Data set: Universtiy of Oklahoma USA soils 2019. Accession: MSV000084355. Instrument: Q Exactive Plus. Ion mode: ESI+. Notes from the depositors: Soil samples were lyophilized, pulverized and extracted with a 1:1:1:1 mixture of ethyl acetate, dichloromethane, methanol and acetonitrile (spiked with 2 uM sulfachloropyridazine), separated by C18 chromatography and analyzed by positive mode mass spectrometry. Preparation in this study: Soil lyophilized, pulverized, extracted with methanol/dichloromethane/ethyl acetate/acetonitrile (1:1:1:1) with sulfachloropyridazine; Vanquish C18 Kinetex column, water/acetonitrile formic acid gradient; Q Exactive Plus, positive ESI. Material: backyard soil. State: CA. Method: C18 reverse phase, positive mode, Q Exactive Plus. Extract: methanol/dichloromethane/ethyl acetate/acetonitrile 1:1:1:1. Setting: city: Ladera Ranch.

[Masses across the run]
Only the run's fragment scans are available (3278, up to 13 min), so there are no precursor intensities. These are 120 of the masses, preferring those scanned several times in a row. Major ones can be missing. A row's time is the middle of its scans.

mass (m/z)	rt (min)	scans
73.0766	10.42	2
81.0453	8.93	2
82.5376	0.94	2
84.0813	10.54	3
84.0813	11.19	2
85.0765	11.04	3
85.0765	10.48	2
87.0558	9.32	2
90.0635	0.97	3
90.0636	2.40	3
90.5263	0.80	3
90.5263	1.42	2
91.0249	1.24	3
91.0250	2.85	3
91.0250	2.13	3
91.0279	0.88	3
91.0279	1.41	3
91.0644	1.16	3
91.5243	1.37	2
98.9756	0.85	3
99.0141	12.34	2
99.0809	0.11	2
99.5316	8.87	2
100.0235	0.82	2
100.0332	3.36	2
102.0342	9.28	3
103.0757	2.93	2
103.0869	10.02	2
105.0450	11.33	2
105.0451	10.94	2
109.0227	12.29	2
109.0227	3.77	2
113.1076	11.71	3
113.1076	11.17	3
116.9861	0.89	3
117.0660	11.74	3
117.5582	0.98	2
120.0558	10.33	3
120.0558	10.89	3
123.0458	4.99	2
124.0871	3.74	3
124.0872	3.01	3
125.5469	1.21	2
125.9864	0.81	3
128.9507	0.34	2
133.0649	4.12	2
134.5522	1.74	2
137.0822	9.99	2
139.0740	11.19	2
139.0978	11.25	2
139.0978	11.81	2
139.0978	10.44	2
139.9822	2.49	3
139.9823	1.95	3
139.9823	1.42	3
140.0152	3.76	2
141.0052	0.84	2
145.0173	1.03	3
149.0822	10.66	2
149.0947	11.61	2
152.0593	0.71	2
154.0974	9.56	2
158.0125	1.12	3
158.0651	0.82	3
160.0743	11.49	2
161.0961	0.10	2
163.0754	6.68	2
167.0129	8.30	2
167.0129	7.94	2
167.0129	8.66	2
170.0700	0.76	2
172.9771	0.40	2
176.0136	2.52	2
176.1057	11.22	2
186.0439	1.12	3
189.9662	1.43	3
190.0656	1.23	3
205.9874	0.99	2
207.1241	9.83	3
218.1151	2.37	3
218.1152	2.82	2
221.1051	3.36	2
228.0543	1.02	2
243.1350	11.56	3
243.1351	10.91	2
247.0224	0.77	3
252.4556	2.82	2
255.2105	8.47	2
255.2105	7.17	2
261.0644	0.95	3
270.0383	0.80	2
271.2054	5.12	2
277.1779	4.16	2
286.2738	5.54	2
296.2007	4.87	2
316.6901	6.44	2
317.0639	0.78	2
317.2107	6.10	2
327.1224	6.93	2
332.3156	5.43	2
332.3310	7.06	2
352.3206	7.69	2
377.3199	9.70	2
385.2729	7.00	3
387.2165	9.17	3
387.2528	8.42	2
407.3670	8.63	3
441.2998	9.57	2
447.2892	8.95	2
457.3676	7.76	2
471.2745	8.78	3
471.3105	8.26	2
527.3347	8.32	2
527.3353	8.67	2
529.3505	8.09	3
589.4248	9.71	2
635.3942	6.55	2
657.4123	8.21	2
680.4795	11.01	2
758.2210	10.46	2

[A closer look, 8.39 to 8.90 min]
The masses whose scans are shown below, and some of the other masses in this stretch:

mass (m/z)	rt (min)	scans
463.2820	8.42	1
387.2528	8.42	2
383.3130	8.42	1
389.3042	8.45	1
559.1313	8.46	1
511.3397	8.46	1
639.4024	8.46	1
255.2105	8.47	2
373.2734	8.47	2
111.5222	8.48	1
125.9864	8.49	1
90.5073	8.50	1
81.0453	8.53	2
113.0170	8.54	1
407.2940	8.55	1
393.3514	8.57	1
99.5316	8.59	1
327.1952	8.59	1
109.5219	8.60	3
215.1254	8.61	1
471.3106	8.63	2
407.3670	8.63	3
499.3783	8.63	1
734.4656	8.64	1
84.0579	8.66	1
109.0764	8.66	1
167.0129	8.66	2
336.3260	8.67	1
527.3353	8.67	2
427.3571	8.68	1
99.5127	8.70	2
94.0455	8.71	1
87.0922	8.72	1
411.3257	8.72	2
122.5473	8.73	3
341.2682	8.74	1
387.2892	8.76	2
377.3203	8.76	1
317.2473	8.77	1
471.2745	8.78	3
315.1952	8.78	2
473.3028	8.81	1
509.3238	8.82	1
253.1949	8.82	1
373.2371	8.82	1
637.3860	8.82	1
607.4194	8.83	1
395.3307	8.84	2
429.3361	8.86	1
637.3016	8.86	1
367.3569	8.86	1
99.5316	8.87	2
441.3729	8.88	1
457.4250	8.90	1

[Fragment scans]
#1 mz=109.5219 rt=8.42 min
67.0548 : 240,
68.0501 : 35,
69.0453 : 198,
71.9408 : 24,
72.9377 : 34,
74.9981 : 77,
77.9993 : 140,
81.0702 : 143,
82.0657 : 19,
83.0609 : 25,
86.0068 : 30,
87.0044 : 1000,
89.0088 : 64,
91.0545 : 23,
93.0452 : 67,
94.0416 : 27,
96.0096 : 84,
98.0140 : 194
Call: Unassigned.

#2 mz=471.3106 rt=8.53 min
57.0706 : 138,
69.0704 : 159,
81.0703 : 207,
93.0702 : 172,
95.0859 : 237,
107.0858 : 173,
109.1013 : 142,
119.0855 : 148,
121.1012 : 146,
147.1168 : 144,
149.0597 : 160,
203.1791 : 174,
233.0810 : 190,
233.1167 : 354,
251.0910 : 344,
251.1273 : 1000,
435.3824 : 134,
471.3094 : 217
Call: Composition C29H43O5+; not identified further.
Fragment ions: 471.3094 = C29H43O5+ (precursor) | 251.1273 = C14H19O4+ | 251.0910 = C13H15O5+ | 233.1167 = C14H17O3+ | 233.0810 = C13H13O4+ | 203.1791 = C15H23+ | 149.0597 = C9H9O2+ | 147.1168 = C11H15+ | 121.1012 = C9H13+ | 119.0855 = C9H11+ | 109.1013 = C8H13+ | 107.0858 = C8H11+ | 95.0859 = C7H11+ | 93.0702 = C7H9+ | 81.0703 = C6H9+ | 69.0704 = C5H9+ | 57.0706 = C4H9+

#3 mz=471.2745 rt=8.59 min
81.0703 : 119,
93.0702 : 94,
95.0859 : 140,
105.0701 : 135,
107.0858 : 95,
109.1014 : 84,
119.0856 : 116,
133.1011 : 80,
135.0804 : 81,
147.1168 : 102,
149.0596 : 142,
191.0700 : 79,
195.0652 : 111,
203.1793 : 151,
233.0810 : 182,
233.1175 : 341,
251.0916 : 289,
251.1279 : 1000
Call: Likely formula C28H38O6 ([M+H]+, ion C28H39O6+).
Fragment ions: 251.1279 = C14H19O4+ | 251.0916 = C13H15O5+ | 233.1175 = C14H17O3+ | 233.0810 = C13H13O4+ | 203.1793 = C15H23+ | 195.0652 = C10H11O4+ | 191.0700 = C11H11O3+ | 149.0596 = C9H9O2+ | 147.1168 = C11H15+ | 135.0804 = C9H11O+ | 133.1011 = C10H13+ | 119.0856 = C9H11+ | 109.1014 = C8H13+ | 107.0858 = C8H11+ | 105.0701 = C8H9+ | 95.0859 = C7H11+ | 93.0702 = C7H9+ | 81.0703 = C6H9+

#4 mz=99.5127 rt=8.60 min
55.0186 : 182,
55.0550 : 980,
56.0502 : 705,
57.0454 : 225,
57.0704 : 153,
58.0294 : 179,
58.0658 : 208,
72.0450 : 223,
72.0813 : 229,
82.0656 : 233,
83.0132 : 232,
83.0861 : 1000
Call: Not annotated.

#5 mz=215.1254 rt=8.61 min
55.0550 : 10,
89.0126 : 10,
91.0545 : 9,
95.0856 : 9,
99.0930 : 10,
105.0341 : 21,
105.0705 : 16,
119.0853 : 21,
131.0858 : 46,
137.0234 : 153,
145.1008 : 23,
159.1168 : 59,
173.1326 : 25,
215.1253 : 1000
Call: No confident match or formula.

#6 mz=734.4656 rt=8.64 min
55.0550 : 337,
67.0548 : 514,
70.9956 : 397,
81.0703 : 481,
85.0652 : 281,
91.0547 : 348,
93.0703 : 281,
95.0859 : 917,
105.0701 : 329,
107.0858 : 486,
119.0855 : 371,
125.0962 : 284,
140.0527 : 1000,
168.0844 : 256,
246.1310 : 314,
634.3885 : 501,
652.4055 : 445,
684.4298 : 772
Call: Small ions: 125.0962 C8H13O+, 119.0855 C9H11+, 107.0858 C8H11+, 105.0701 C8H9+, 95.0859 C7H11+, 93.0703 C7H9+, 91.0547 C7H7+, 85.0652 C5H9O+, 81.0703 C6H9+, 67.0548 C5H7+. Possible markers: 91.0547 (benzyl or tropylium).

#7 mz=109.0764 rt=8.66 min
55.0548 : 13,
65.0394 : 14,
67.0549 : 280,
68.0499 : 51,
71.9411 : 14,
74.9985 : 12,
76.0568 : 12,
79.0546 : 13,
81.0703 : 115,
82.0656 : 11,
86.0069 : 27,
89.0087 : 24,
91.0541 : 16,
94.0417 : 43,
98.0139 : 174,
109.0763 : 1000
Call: Likely formula C6H8N2 ([M+H]+, ion C6H9N2+).

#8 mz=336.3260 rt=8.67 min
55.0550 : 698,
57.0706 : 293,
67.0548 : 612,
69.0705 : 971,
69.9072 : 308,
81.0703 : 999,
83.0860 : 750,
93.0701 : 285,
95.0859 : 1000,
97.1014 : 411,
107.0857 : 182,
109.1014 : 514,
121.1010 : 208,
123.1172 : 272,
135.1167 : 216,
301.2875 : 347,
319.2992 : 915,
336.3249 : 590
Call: Tentatively the lipid FA 22:2 amide (C22H41NO, [M+H]+).
Fragment ions: 336.3249 = C22H42NO+ (precursor) | 319.2992 = C22H39O+ (NH3 lost) | 135.1167 = C10H15+ | 123.1172 = C9H15+ | 121.1010 = C9H13+ | 109.1014 = C8H13+ | 107.0857 = C8H11+ | 97.1014 = C7H13+ | 95.0859 = C7H11+ | 93.0701 = C7H9+ | 83.0860 = C6H11+ | 81.0703 = C6H9+ | 69.0705 = C5H9+ | 67.0548 = C5H7+ | 57.0706 = C4H9+ | 55.0550 = C4H7+

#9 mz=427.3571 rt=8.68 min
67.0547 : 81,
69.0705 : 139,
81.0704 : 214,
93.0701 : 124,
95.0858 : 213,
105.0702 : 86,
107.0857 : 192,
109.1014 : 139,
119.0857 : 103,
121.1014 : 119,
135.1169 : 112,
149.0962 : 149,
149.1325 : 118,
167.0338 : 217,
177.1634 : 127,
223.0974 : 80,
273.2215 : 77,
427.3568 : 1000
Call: Composition C29H47O2+; not identified further.
Fragment ions: 427.3568 = C29H47O2+ (precursor) | 273.2215 = C19H29O+ | 177.1634 = C13H21+ | 149.1325 = C11H17+ | 149.0962 = C10H13O+ | 135.1169 = C10H15+ | 121.1014 = C9H13+ | 119.0857 = C9H11+ | 109.1014 = C8H13+ | 107.0857 = C8H11+ | 105.0702 = C8H9+ | 95.0858 = C7H11+ | 93.0701 = C7H9+ | 81.0704 = C6H9+ | 69.0705 = C5H9+ | 67.0547 = C5H7+

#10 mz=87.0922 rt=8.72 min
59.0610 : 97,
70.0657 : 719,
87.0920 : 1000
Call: Likely formula C4H10N2 ([M+H]+, ion C4H11N2+).
Fragment ions: 87.0920 = C4H11N2+ (precursor) | 70.0657 = C4H8N+ (NH3 lost) | 59.0610 = C2H7N2+ (C2H4 lost)

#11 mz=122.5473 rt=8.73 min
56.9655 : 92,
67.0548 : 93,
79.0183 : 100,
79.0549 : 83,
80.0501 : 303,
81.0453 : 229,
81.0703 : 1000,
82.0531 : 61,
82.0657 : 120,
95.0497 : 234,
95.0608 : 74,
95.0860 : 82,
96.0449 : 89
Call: Unassigned.

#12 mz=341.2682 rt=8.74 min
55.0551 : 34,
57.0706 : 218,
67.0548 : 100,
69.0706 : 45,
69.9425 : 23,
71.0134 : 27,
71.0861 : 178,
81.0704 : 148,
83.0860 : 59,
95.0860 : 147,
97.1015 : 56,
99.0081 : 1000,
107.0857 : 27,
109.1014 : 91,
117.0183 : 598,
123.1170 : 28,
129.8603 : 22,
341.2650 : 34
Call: [M+H]+ of C20H36O4, probably Bis(2-ethylhexyl), CCCCC(CC)COC(=O)C=CC(=O)OCC(CC)CCCC. Likely class: Fatty Acyls.
Candidates for C20H36O4 [M+H]+, with the chance of each: Bis(2-ethylhexyl), CCCCC(CC)COC(=O)C=CC(=O)OCC(CC)CCCC, p=0.76 | something else, p=0.24
Fragment ions: 341.2650 = C20H37O4+ (precursor) | 117.0183 = C4H5O4+ | 109.1014 = C8H13+ | 99.0081 = C4H3O3+ | 97.1015 = C7H13+ | 95.0860 = C7H11+ | 83.0860 = C6H11+ | 81.0704 = C6H9+ | 71.0861 = C5H11+ | 69.0706 = C5H9+ | 67.0548 = C5H7+ | 57.0706 = C4H9+

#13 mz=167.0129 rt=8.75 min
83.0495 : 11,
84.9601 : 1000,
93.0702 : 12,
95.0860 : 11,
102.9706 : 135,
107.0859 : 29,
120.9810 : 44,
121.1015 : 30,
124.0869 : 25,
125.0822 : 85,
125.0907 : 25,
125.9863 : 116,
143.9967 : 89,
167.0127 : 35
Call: Reads as inorganic or metal-containing ion.

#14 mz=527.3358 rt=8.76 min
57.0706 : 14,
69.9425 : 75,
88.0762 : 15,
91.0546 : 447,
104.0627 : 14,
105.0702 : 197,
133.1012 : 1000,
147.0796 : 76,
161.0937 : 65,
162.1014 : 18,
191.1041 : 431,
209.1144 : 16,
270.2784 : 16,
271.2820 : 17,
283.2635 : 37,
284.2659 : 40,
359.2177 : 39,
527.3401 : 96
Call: Likely formula C30H48O6 ([M+Na]+, ion C30H48NaO6+). This scan alone may not settle the call.
Fragment ions: 527.3401 = C30H48NaO6+ (precursor) | 191.1041 = C10H16NaO2+ | 161.0937 = C9H14NaO+ | 133.1012 = C10H13+ | 105.0702 = C8H9+ | 91.0546 = C7H7+

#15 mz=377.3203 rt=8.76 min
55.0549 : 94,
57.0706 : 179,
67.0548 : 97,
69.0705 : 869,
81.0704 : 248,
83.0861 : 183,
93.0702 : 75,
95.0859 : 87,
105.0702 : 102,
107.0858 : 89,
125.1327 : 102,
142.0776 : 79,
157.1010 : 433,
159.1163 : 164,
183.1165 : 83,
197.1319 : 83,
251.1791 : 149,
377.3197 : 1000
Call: Composition C28H41+; not identified further. Likely class: Steroids and steroid derivatives.
Fragment ions: 377.3197 = C28H41+ (precursor) | 251.1791 = C19H23+ | 197.1319 = C15H17+ | 183.1165 = C14H15+ | 159.1163 = C12H15+ | 157.1010 = C12H13+ | 125.1327 = C9H17+ | 107.0858 = C8H11+ | 105.0702 = C8H9+ | 95.0859 = C7H11+ | 93.0702 = C7H9+ | 83.0861 = C6H11+ | 81.0704 = C6H9+ | 69.0705 = C5H9+ | 67.0548 = C5H7+ | 57.0706 = C4H9+ | 55.0549 = C4H7+

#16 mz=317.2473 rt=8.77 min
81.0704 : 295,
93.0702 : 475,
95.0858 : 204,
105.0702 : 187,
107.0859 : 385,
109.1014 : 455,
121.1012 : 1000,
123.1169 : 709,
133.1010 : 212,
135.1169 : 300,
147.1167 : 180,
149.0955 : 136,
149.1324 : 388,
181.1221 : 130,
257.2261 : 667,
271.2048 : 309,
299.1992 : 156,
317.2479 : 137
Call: Composition C21H33O2+; not identified further.
Fragment ions: 317.2479 = C21H33O2+ (precursor) | 257.2261 = C19H29+ (C2H4O2 lost) | 181.1221 = C11H17O2+ | 149.1324 = C11H17+ | 149.0955 = C10H13O+ | 147.1167 = C11H15+ | 135.1169 = C10H15+ | 133.1010 = C10H13+ | 123.1169 = C9H15+ | 121.1012 = C9H13+ | 109.1014 = C8H13+ | 107.0859 = C8H11+ | 105.0702 = C8H9+ | 95.0858 = C7H11+ | 93.0702 = C7H9+ | 81.0704 = C6H9+

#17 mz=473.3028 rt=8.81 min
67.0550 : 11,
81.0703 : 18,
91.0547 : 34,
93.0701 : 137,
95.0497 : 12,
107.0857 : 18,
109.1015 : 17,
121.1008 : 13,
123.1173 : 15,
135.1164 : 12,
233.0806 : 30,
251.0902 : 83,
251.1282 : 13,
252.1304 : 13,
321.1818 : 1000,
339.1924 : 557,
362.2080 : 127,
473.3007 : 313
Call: Best ion formula, uncertain: C30H42NaO3+. This ion alone may not settle the call.
Fragment ions: 473.3007 = C30H42NaO3+ (precursor) | 339.1924 = C20H28NaO3+ | 321.1818 = C20H26NaO2+ | 93.0701 = C7H9+

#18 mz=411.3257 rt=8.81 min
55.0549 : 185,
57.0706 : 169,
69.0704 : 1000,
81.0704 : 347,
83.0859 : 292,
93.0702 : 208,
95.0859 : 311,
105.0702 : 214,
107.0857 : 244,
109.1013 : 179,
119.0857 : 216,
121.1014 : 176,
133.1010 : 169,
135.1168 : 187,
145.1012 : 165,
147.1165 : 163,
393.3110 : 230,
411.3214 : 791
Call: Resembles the [M+H]+ spectrum of ergocalciferol (C=C1CCC(O)CC1=CC=C1CCCC2(C)C1CCC2C(C)C=CC(C)C(C)C, m/z 397.3465); the precursor differs by +O -H2. Ion C28H43O2+, neutral C28H42O2. Probably CH2 oxidized to a carbonyl; the site is not known. The scaffold is a hypothesis.
Fragment ions: 411.3214 = C28H43O2+ (precursor) | 147.1165 = C11H15+ | 145.1012 = C11H13+ | 135.1168 = C10H15+ | 133.1010 = C10H13+ | 121.1014 = C9H13+ | 119.0857 = C9H11+ | 109.1013 = C8H13+ | 107.0857 = C8H11+ | 105.0702 = C8H9+ | 95.0859 = C7H11+ | 93.0702 = C7H9+ | 83.0859 = C6H11+ | 81.0704 = C6H9+ | 69.0704 = C5H9+ | 57.0706 = C4H9+ | 55.0549 = C4H7+

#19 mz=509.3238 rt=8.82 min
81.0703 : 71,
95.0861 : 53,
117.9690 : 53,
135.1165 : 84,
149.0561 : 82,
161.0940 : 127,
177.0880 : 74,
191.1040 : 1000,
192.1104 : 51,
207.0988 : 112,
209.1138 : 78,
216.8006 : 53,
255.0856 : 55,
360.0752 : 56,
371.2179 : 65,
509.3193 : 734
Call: Small ions: 135.1165 C10H15+, 95.0861 C7H11+, 81.0703 C6H9+.

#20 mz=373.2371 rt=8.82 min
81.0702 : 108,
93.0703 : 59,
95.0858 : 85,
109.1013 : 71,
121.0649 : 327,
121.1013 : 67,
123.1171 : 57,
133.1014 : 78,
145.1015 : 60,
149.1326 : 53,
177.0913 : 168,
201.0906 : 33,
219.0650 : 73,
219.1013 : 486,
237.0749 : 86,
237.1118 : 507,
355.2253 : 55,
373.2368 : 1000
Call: Composition C23H33O4+; not identified further.
Fragment ions: 373.2368 = C23H33O4+ (precursor) | 237.1118 = C13H17O4+ | 219.1013 = C13H15O3+ | 219.0650 = C12H11O4+ | 201.0906 = C13H13O2+ | 177.0913 = C11H13O2+ | 149.1326 = C11H17+ | 145.1015 = C11H13+ | 133.1014 = C10H13+ | 123.1171 = C9H15+ | 121.1013 = C9H13+ | 121.0649 = C8H9O+ | 109.1013 = C8H13+ | 95.0858 = C7H11+ | 93.0703 = C7H9+ | 81.0702 = C6H9+

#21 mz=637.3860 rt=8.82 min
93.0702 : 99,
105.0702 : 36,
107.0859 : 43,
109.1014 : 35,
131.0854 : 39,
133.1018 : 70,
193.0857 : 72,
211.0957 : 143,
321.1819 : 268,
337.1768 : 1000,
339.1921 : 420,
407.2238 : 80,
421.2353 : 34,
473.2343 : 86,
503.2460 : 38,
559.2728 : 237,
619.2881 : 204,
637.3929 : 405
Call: Best ion formula, uncertain: C40H54NaO5+. This ion alone may not settle the call.
Fragment ions: 637.3929 = C40H54NaO5+ (precursor) | 473.2343 = C30H33O5+ | 407.2238 = C26H31O4+ | 337.1768 = C20H26NaO3+ | 321.1819 = C20H26NaO2+ | 193.0857 = C11H13O3+ | 133.1018 = C10H13+ | 107.0859 = C8H11+ | 93.0702 = C7H9+

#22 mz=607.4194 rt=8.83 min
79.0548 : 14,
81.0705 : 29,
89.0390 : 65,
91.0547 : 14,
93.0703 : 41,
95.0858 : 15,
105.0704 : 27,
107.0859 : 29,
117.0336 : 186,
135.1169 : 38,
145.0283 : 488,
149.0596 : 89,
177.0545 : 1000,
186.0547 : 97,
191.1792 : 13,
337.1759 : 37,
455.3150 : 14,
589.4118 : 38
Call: Likely formula C35H58O8 ([M+H]+, ion C35H59O8+). Likely class: Cinnamic acids and derivatives.
Candidates for C35H58O8 [M+H]+, with the chance of each: COc1cc(C=CC(=O)OCCCCCCCCCCCCCCCCCCCCCC(=O)OCC(O)CO)ccc1O (in silico), p=0.19 | something else, p=0.81
Fragment ions: 177.0545 = C10H9O3+ | 149.0596 = C9H9O2+ | 145.0283 = C9H5O2+ | 117.0336 = C8H5O+ | 93.0703 = C7H9+ | 89.0390 = C7H5+

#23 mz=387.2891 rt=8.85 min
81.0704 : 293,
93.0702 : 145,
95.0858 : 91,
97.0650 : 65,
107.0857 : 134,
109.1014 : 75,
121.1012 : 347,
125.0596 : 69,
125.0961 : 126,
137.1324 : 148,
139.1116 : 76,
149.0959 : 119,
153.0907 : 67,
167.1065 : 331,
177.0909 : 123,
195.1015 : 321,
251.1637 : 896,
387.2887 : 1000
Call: Composition C25H39O3+; not identified further.
Fragment ions: 387.2887 = C25H39O3+ (precursor) | 251.1637 = C15H23O3+ | 195.1015 = C11H15O3+ | 177.0909 = C11H13O2+ | 167.1065 = C10H15O2+ | 153.0907 = C9H13O2+ | 149.0959 = C10H13O+ | 139.1116 = C9H15O+ | 137.1324 = C10H17+ | 125.0961 = C8H13O+ | 125.0596 = C7H9O2+ | 121.1012 = C9H13+ | 109.1014 = C8H13+ | 107.0857 = C8H11+ | 97.0650 = C6H9O+ | 95.0858 = C7H11+ | 93.0702 = C7H9+ | 81.0704 = C6H9+

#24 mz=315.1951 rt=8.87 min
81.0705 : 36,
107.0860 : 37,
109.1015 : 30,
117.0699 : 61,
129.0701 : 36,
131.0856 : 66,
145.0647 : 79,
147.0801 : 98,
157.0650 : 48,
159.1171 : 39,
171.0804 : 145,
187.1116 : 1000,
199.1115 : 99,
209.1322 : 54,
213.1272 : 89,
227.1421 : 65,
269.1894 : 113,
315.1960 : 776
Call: Putatively 1,4a-dimethyl-9-oxo-7-propan-2-yl-3,4,10,10a-tetrahydro-2H-phenanthrene-1-carboxylic acid (C20H26O3, [M+H]+): O=C1CC2C(C)(C(=O)O)CCCC2(C)c2ccc(C(C)C)cc21. Belongs to Lipids and lipid-like molecules / Prenol lipids.
Fragment ions: 315.1960 = C20H27O3+ (precursor) | 269.1894 = C19H25O+ (CH2O2 lost) | 213.1272 = C15H17O+ | 209.1322 = C16H17+ | 199.1115 = C14H15O+ | 187.1116 = C13H15O+ | 171.0804 = C12H11O+ | 159.1171 = C12H15+ | 157.0650 = C11H9O+ | 147.0801 = C10H11O+ | 145.0647 = C10H9O+ | 131.0856 = C10H11+ | 129.0701 = C10H9+ | 117.0699 = C9H9+ | 109.1015 = C8H13+ | 107.0860 = C8H11+ | 81.0705 = C6H9+

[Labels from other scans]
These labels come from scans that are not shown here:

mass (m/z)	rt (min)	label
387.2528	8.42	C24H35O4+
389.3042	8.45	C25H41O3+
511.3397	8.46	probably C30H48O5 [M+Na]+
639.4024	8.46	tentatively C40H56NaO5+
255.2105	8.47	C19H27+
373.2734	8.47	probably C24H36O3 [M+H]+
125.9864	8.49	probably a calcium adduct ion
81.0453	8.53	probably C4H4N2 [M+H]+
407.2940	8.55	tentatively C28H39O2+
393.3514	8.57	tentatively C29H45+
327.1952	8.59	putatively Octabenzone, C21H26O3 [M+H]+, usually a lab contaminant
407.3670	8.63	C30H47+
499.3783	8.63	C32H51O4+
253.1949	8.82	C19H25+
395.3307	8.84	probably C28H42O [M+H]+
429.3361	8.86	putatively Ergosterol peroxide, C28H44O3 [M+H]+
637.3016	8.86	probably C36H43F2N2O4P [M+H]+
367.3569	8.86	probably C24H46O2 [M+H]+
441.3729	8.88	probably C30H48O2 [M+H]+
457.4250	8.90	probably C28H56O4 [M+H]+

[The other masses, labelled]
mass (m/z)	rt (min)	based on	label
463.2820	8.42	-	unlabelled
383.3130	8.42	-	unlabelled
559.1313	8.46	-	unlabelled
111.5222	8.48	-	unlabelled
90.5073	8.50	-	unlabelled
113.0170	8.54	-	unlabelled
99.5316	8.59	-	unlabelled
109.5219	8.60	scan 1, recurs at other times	unlabelled (perhaps background, or a peak's tail)
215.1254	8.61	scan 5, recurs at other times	unlabelled (perhaps background, or a peak's tail)
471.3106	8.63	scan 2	C29H43O5+
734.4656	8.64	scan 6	unlabelled
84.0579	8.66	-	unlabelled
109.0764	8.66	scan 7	probably C6H8N2 [M+H]+
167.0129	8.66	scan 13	probably an inorganic or metal-containing ion
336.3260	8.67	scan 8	tentatively FA 22:2 amide, C22H41NO [M+H]+, usually a lab contaminant
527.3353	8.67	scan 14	probably C30H48O6 [M+Na]+
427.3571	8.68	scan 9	C29H47O2+
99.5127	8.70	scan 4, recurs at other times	unlabelled (perhaps background, or a peak's tail)
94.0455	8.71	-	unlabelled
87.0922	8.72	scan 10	probably C4H10N2 [M+H]+
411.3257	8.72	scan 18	probably C28H42O2 [M+H]+
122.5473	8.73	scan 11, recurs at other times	unlabelled (perhaps background, or a peak's tail)
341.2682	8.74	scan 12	likely Bis(2-ethylhexyl), C20H36O4 [M+H]+, usually a lab contaminant
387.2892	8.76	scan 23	C25H39O3+
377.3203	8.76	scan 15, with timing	probably [M+H-H2O]+ of the molecule that gives 395.3307 (C28H42O)
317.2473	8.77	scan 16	C21H33O2+
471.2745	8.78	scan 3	probably C28H38O6 [M+H]+
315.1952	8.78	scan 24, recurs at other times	putatively 1,4a-dimethyl-9-oxo-7-propan-2-yl-3,4,10,10a-tetrahydro-2H-phenanthrene-1-carboxylic acid, C20H26O3 [M+H]+ (perhaps background, or a peak's tail)
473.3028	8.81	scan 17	tentatively C30H42NaO3+
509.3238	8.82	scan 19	unlabelled
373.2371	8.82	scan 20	C23H33O4+
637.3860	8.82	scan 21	tentatively C40H54NaO5+
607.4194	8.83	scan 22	probably C35H58O8 [M+H]+
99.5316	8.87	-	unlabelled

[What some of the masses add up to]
- At 8.84 min, 2 masses probably come from one molecule, C28H42O: 395.3307 [M+H]+ and 377.3203 [M+H-H2O]+.